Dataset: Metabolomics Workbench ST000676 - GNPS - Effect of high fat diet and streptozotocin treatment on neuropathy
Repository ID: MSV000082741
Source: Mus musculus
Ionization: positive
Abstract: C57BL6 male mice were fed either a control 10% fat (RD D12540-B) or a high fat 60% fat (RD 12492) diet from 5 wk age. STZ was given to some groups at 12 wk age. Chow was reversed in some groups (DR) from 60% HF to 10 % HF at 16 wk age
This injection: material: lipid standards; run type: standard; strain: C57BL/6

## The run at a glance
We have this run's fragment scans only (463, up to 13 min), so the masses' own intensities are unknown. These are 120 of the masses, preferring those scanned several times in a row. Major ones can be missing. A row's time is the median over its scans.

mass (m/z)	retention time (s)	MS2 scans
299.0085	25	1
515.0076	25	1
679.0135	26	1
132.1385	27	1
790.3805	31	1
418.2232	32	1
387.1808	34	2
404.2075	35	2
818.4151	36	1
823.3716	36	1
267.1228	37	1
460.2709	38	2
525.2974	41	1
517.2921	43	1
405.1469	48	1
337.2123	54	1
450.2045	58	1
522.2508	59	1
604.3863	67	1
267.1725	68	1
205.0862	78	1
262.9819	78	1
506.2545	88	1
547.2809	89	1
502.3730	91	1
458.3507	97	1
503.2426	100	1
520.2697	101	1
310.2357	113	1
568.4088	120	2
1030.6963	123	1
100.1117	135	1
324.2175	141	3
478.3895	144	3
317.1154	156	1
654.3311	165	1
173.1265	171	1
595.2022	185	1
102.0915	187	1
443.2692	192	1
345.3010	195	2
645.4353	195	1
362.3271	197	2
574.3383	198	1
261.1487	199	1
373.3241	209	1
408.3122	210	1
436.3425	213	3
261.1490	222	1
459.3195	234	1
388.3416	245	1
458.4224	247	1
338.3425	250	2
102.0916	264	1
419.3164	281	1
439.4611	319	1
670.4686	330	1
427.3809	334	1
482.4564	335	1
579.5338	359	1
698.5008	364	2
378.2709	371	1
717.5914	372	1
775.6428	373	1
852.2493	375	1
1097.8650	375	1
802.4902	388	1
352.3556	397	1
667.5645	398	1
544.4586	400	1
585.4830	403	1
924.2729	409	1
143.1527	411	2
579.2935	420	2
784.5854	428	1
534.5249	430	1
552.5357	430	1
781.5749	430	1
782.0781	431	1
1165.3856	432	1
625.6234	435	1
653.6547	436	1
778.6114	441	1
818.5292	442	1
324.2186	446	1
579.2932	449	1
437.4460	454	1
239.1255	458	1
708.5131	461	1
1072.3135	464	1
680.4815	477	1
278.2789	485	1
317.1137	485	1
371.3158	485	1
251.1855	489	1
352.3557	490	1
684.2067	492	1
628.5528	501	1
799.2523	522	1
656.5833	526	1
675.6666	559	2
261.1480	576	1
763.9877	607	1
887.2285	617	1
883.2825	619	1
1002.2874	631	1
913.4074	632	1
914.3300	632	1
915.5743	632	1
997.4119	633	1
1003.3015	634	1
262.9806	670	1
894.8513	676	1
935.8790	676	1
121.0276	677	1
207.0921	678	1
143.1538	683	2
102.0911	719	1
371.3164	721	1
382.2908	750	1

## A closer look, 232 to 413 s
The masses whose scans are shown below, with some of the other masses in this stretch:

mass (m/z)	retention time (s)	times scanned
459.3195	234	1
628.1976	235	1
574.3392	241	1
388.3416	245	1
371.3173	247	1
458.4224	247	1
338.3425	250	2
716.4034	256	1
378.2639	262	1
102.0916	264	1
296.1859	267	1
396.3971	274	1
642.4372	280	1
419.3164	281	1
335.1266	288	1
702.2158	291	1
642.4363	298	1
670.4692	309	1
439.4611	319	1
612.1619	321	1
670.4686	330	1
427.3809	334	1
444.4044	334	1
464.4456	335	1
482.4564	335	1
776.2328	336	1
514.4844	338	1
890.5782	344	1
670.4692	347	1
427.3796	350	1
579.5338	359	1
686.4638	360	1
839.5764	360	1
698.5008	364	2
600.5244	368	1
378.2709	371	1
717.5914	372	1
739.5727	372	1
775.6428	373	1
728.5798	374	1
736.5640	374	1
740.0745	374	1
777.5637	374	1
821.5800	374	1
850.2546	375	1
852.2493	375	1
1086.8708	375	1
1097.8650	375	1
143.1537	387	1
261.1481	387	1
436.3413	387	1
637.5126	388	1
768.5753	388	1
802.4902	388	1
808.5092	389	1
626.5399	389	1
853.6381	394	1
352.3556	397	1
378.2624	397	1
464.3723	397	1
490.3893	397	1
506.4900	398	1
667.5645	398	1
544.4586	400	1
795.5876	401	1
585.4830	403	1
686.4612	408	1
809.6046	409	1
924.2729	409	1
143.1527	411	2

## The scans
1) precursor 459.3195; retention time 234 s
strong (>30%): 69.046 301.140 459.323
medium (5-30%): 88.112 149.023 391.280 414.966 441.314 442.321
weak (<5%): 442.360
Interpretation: Fragments with one fitting formula: 88.112 C5H14N+, 69.046 C3H5N2+.

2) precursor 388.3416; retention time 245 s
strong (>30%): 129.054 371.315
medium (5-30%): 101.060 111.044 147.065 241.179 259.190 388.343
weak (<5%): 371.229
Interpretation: Ion formula C22H46NO4+; adduct and structure open. Likely class: Fatty Acyls.
Peak formulas, by exact mass: 101.060 C5H9O2+; 111.044 C6H7O2+; 129.054 C6H9O3+; 147.065 C6H11O4+; 259.190 C14H27O4+; 371.315 C22H43O4+; 388.343 C22H46NO4+ precursor

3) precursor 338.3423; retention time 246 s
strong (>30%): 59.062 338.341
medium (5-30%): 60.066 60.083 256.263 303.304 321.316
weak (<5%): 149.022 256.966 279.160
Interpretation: Tentative composition C22H44NO+.

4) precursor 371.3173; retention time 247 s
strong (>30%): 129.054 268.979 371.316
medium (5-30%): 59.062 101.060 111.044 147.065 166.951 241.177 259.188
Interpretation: Tentatively Di(2-ethylhexyl) adipate, CCCCC(CC)COC(=O)CCCCC(=O)OCC(CC)CCCC (C22H42O4, [M+H]+). Likely class: Fatty Acyls.
Candidates for C22H42O4 [M+H]+, with the chance of each: Di(2-ethylhexyl) adipate, CCCCC(CC)COC(=O)CCCCC(=O)OCC(CC)CCCC 55%; Dioctyl adipate, CCCCCCCCOC(=O)CCCCC(=O)OCCCCCCCC 12%; bis(6-methylheptyl) hexanedioate, CC(C)CCCCCOC(=O)CCCCC(=O)OCCCCCC(C)C 4%; none of these 29%
Peak formulas, by exact mass: 101.060 C5H9O2+; 111.044 C6H7O2+; 129.054 C6H9O3+; 147.065 C6H11O4+; 241.177 C14H25O3+; 259.188 C14H27O4+; 371.316 C22H43O4+ precursor

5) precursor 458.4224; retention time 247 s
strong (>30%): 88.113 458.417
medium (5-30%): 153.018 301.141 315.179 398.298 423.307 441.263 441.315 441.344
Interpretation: Fragments with one fitting formula: 88.113 C5H14N+. Ranked ion formulas (unconfirmed): C27H56NO4+ 0.23.

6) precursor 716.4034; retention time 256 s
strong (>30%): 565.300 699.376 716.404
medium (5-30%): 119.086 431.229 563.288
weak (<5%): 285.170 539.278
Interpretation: Precursor loses NH3 to 699.376. Fragments with one fitting formula: 119.086 C9H11+. Ranked ion formulas (unconfirmed): C45H54N3O5+ 0.11; C36H62NO11S+ 0.09.

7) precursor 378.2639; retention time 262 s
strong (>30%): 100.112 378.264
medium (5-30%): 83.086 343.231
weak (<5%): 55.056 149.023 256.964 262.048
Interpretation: Ion C22H36NO4+, likely [M+H]+ of C22H35NO4; structure open. Likely class: Benzene and substituted derivatives. A better scan would help confirm this.
Candidates for C22H35NO4 [M+H]+, with the chance of each: CCCCCCCCOC(=O)c1ccccc1C(=O)OCCN(CC)CC 14%; none of these 86%
Peak formulas, by exact mass: 83.086 C6H11+; 100.112 C6H14N+; 149.023 C8H5O3+; 378.264 C22H36NO4+ precursor

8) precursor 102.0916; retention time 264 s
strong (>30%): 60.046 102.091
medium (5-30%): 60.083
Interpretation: Tentative composition C5H12NO+.

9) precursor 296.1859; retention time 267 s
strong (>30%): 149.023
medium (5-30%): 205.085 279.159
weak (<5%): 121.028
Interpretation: Tentatively Dibutyl phthalate, CCCCOC(=O)c1ccccc1C(=O)OCCCC or a related isomer (C16H22O4, [M+NH4]+). Likely class: Benzene and substituted derivatives.
Peak formulas, by exact mass: 149.023 C8H5O3+; 279.159 C16H23O4+

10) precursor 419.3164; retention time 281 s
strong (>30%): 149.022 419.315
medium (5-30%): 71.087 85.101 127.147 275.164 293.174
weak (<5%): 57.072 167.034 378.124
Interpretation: [M+H]+ of C26H42O4; probably Diisononyl phthalate, CC(C)CCCCCCOC(=O)c1ccccc1C(=O)OCCCCCCC(C)C or a near isomer. Likely class: Benzene and substituted derivatives.
Peak formulas, by exact mass: 71.087 C5H11+; 85.101 C6H13+; 127.147 C9H19+; 149.022 C8H5O3+; 167.034 C8H7O4+; 275.164 C17H23O3+; 293.174 C17H25O4+; 419.315 C26H43O4+ precursor

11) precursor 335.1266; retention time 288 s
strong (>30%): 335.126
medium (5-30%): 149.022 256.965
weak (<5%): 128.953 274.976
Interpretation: Ion formula C19H20NaO4+; adduct and structure open. This ion alone may not settle the call.

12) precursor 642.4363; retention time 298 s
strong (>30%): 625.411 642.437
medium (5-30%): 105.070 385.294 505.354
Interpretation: Tentative composition C38H60NO7+.
Candidates for C38H56O7 [M+NH4]+, with the chance of each: CCCCCCCCCCCCCCCC(=O)OCC(O)C1OC(c2ccc(C)cc2)OC2COC(c3ccc(C)cc3)OC21 (in silico) 10%; none of these 90%
Peak formulas, by exact mass: 105.070 C8H9+; 385.294 C22H41O5+; 625.411 C38H57O7+; 642.437 C38H60NO7+ precursor

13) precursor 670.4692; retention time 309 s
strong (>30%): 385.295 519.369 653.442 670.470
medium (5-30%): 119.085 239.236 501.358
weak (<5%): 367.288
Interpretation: Tentative composition C40H64NO7+.
Peak formulas, by exact mass: 119.085 C9H11+; 239.236 C16H31O+; 385.295 C22H41O5+; 501.358 C31H49O5+; 519.369 C31H51O6+; 653.442 C40H61O7+; 670.470 C40H64NO7+ precursor

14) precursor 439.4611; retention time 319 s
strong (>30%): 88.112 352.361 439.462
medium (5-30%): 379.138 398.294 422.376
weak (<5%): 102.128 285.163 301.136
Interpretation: Ion formula C28H59N2O+; adduct and structure open. A better scan would help confirm this.
Peak formulas, by exact mass: 88.112 C5H14N+; 439.462 C28H59N2O+ precursor

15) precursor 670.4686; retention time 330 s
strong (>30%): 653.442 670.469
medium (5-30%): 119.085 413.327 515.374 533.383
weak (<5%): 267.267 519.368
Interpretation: Ion C40H64NO7+, likely [M+NH4]+ of C40H60O7; structure open.
Peak formulas, by exact mass: 119.085 C9H11+; 413.327 C24H45O5+; 515.374 C32H51O5+; 533.383 C32H53O6+; 653.442 C40H61O7+; 670.469 C40H64NO7+ precursor

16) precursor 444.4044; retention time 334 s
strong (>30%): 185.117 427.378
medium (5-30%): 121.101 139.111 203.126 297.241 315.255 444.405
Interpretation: Ion C26H54NO4+, likely [M+NH4]+ of C26H50O4; structure open. Likely class: Fatty Acyls.
Peak formulas, by exact mass: 121.101 C9H13+; 139.111 C9H15O+; 185.117 C10H17O3+; 203.126 C10H19O4+; 427.378 C26H51O4+; 444.405 C26H54NO4+ precursor

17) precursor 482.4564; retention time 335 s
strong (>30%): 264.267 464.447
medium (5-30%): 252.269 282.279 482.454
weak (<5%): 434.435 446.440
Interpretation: The fragments point to ceramide: Cer 18:1;O2/12:0, C30H59NO3, [M+H]+.
Peak formulas, by exact mass: 252.269 C17H34N+; 264.267 C18H34N+; 282.279 C18H36NO+; 464.447 C30H58NO2+; 482.454 C30H60NO3+ precursor

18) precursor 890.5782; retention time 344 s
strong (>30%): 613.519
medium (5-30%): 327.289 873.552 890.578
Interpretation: Ion C46H85NO13P+, likely [M+NH4]+ of C46H81O13P; structure open. Likely class: Glycerophospholipids.
Peak formulas, by exact mass: 327.289 C20H39O3+; 613.519 C40H69O4+; 873.552 C46H82O13P+; 890.578 C46H85NO13P+ precursor

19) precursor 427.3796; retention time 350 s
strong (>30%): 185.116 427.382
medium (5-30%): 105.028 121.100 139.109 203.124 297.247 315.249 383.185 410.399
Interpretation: Ranked ion formulas (unconfirmed): C26H51O4+ 0.08.

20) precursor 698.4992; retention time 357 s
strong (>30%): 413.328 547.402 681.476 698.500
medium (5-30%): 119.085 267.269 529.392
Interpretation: Tentative composition C42H68NO7+.
Peak formulas, by exact mass: 119.085 C9H11+; 267.269 C18H35O+; 681.476 C42H65O7+; 698.500 C42H68NO7+ precursor

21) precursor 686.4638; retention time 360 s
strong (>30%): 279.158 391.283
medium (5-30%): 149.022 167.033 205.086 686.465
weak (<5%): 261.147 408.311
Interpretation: Ranked ion formulas (unconfirmed): C40H64NO8+ 0.29.

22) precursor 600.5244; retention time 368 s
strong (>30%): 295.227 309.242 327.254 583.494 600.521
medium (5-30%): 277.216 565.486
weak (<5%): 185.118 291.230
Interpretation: Ion C35H70NO6+, likely [M+NH4]+ of C35H66O6; structure open.
Peak formulas, by exact mass: 277.216 C18H29O2+; 295.227 C18H31O3+; 309.242 C19H33O3+; 327.254 C19H35O4+; 565.486 C35H65O5+; 583.494 C35H67O6+; 600.521 C35H70NO6+ precursor

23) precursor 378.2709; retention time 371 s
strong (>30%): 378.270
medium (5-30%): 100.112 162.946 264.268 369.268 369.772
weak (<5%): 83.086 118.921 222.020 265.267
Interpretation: Fragments with one fitting formula: 100.112 C6H14N+, 83.086 C6H11+.

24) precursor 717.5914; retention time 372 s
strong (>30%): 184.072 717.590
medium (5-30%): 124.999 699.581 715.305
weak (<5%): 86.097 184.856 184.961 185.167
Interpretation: [M+H]+ of SM 35:1;O2, C40H81N2O6P (rule-based lipid annotation).
Peak formulas, by exact mass: 124.999 C2H6O4P+; 184.072 C5H15NO4P+; 699.581 C40H80N2O5P+; 717.590 C40H82N2O6P+ precursor

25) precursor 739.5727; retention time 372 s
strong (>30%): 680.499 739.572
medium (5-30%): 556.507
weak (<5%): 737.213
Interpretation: Elutes with scan 24, and the two masses fit one molecule, C40H81N2O6P, as [M+H]+ there and [M+Na]+ here. That would make the ion C40H81N2NaO6P+.
Peak formulas, by exact mass: 680.499 C37H72NNaO6P+; 739.572 C40H81N2NaO6P+ precursor

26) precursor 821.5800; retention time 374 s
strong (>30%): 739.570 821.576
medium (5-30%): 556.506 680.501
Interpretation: Tentatively the lipid PC 38:7 (C46H78NO8P, [M+NH4]+). A better scan would help confirm this.
Peak formulas, by exact mass: 556.506 C37H66NO2+; 680.501 C39H71NO6P+; 739.570 C42H80N2O6P+; 821.576 C46H82N2O8P+ precursor

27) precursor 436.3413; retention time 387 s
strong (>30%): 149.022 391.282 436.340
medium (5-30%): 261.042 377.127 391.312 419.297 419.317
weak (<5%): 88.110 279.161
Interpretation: Ion C26H46NO4+, likely [M+NH4]+ of C26H42O4; structure open. Likely class: Benzene and substituted derivatives. A better scan would help confirm this.
Peak formulas, by exact mass: 149.022 C8H5O3+; 391.282 C24H39O4+; 419.317 C26H43O4+; 436.340 C26H46NO4+ precursor

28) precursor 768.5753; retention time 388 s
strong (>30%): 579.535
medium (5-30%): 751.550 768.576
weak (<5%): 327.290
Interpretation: PG 34:0, C40H79O10P, [M+NH4]+; phosphatidylglycerol (or its isomer BMP) by its class-specific fragments.
Peak formulas, by exact mass: 327.290 C20H39O3+; 579.535 C37H71O4+; 751.550 C40H80O10P+; 768.576 C40H83NO10P+ precursor

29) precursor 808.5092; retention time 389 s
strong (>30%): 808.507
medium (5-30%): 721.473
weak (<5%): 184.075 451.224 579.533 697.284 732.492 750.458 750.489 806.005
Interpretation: Tentative composition C42H76NNaO10P+. This ion alone may not settle the call.
Peak formulas, by exact mass: 184.075 C12H10NO+; 808.507 C42H76NNaO10P+ precursor

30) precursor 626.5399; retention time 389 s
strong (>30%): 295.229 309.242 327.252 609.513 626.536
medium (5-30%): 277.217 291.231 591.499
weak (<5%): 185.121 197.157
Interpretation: Precursor loses NH3 to 609.513, H2O + NH3 to 591.499.

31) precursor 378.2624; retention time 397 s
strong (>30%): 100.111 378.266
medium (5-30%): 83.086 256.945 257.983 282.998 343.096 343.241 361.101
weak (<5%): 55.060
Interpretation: Fragments with one fitting formula: 100.111 C6H14N+, 83.086 C6H11+. Ranked ion formulas (unconfirmed): C22H36NO4+ 0.09.

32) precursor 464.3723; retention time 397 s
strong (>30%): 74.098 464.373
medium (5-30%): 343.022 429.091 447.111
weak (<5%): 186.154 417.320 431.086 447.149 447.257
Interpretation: Tentative composition C28H50NO4+. A better scan would help confirm this.

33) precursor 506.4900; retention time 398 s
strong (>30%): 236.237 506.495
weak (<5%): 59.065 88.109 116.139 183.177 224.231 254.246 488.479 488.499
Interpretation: Tentatively the lipid Cer 33:1;O2 (C33H65NO3, [M+H-H2O]+).
Peak formulas, by exact mass: 236.237 C16H30N+; 254.246 C16H32NO+; 488.479 C33H62NO+; 506.495 C33H64NO2+ precursor

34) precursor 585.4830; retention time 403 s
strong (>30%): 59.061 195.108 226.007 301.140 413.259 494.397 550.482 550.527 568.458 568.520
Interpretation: Ion formula C33H65N2O6+; adduct and structure open. This ion alone may not settle the call.

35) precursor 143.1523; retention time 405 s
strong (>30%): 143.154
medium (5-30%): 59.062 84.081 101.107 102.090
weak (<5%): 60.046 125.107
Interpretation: Fragments with one fitting formula: 101.107 C5H13N2+.

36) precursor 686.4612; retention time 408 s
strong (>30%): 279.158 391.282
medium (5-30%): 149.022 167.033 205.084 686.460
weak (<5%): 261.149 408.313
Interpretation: Ranked ion formulas (unconfirmed): C40H64NO8+ 0.17.

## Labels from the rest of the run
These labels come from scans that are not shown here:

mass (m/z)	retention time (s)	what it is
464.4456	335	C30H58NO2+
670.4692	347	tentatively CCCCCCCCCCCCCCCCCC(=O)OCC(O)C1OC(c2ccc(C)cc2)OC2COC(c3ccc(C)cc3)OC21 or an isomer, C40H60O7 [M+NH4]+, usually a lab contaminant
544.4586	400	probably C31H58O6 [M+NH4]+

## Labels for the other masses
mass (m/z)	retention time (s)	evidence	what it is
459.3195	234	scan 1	unassigned
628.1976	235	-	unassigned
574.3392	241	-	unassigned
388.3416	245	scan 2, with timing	probably [M+NH4]+ of the molecule that gives 371.3173 (tentatively Di(2-ethylhexyl) adipate), usually a lab contaminant
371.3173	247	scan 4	tentatively Di(2-ethylhexyl) adipate, C22H42O4 [M+H]+, usually a lab contaminant
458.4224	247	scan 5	unassigned
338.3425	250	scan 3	tentatively C22H44NO+
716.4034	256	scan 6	unassigned
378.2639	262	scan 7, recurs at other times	probably C22H35NO4 [M+H]+ (perhaps background, or a peak's tail)
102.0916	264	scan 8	tentatively C5H12NO+
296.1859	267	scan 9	tentatively Dibutyl phthalate or an isomer, C16H22O4 [M+NH4]+, usually a lab contaminant
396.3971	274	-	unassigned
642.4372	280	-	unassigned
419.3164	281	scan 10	likely Diisononyl phthalate or an isomer, C26H42O4 [M+H]+, usually a lab contaminant
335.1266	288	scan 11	probably C19H20NaO4+
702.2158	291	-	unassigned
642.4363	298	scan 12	tentatively C38H60NO7+
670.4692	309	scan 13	tentatively C40H64NO7+
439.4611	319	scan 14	probably C28H59N2O+
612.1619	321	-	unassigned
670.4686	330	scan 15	probably C40H60O7 [M+NH4]+
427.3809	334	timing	probably [M+H]+ of the molecule that gives 444.4044 (C26H50O4)
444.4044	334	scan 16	probably C26H50O4 [M+NH4]+
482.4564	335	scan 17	Cer 18:1;O2/12:0, C30H59NO3 [M+H]+
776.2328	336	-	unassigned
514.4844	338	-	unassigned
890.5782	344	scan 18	probably C46H81O13P [M+NH4]+
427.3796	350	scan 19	unassigned
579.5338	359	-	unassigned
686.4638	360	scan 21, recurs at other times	unassigned (perhaps background, or a peak's tail)
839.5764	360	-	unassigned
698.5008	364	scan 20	tentatively C42H68NO7+
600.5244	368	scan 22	probably C35H66O6 [M+NH4]+
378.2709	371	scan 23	unassigned
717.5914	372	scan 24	SM 35:1;O2, C40H81N2O6P [M+H]+
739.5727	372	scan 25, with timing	probably [M+Na]+ of the molecule that gives 717.5914 (SM 35:1;O2)
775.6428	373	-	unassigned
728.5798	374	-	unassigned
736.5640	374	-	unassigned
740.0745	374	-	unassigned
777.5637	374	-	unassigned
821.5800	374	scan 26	tentatively PC 38:7, C46H78NO8P [M+NH4]+
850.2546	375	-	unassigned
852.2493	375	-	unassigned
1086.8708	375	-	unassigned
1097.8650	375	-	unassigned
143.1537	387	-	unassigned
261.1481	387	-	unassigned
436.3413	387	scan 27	probably C26H42O4 [M+NH4]+
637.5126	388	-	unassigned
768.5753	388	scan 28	PG 34:0 or its isomer BMP, C40H79O10P [M+NH4]+
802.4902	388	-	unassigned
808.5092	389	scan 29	tentatively C42H76NNaO10P+
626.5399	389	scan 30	unassigned
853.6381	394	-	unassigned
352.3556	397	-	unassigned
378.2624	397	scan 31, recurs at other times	unassigned (perhaps background, or a peak's tail)
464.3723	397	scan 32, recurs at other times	tentatively C28H50NO4+ (perhaps background, or a peak's tail)
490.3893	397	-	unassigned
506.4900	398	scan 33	tentatively Cer 33:1;O2, C33H65NO3 [M+H-H2O]+
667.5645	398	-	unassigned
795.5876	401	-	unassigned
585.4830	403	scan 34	probably C33H65N2O6+
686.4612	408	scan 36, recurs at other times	unassigned (perhaps background, or a peak's tail)
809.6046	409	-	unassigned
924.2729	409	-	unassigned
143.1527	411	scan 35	unassigned

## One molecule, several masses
- At 247 s, 2 masses probably come from one molecule, tentatively Di(2-ethylhexyl) adipate (C22H42O4), usually a lab contaminant: 371.3173 [M+H]+ and 388.3416 [M+NH4]+.
- At 334 s, 2 masses probably come from one molecule, C26H50O4: 444.4044 [M+NH4]+ and 427.3809 [M+H]+.
- At 372 s, 2 masses probably come from one molecule, SM 35:1;O2 (C40H81N2O6P): 717.5914 [M+H]+ and 739.5727 [M+Na]+.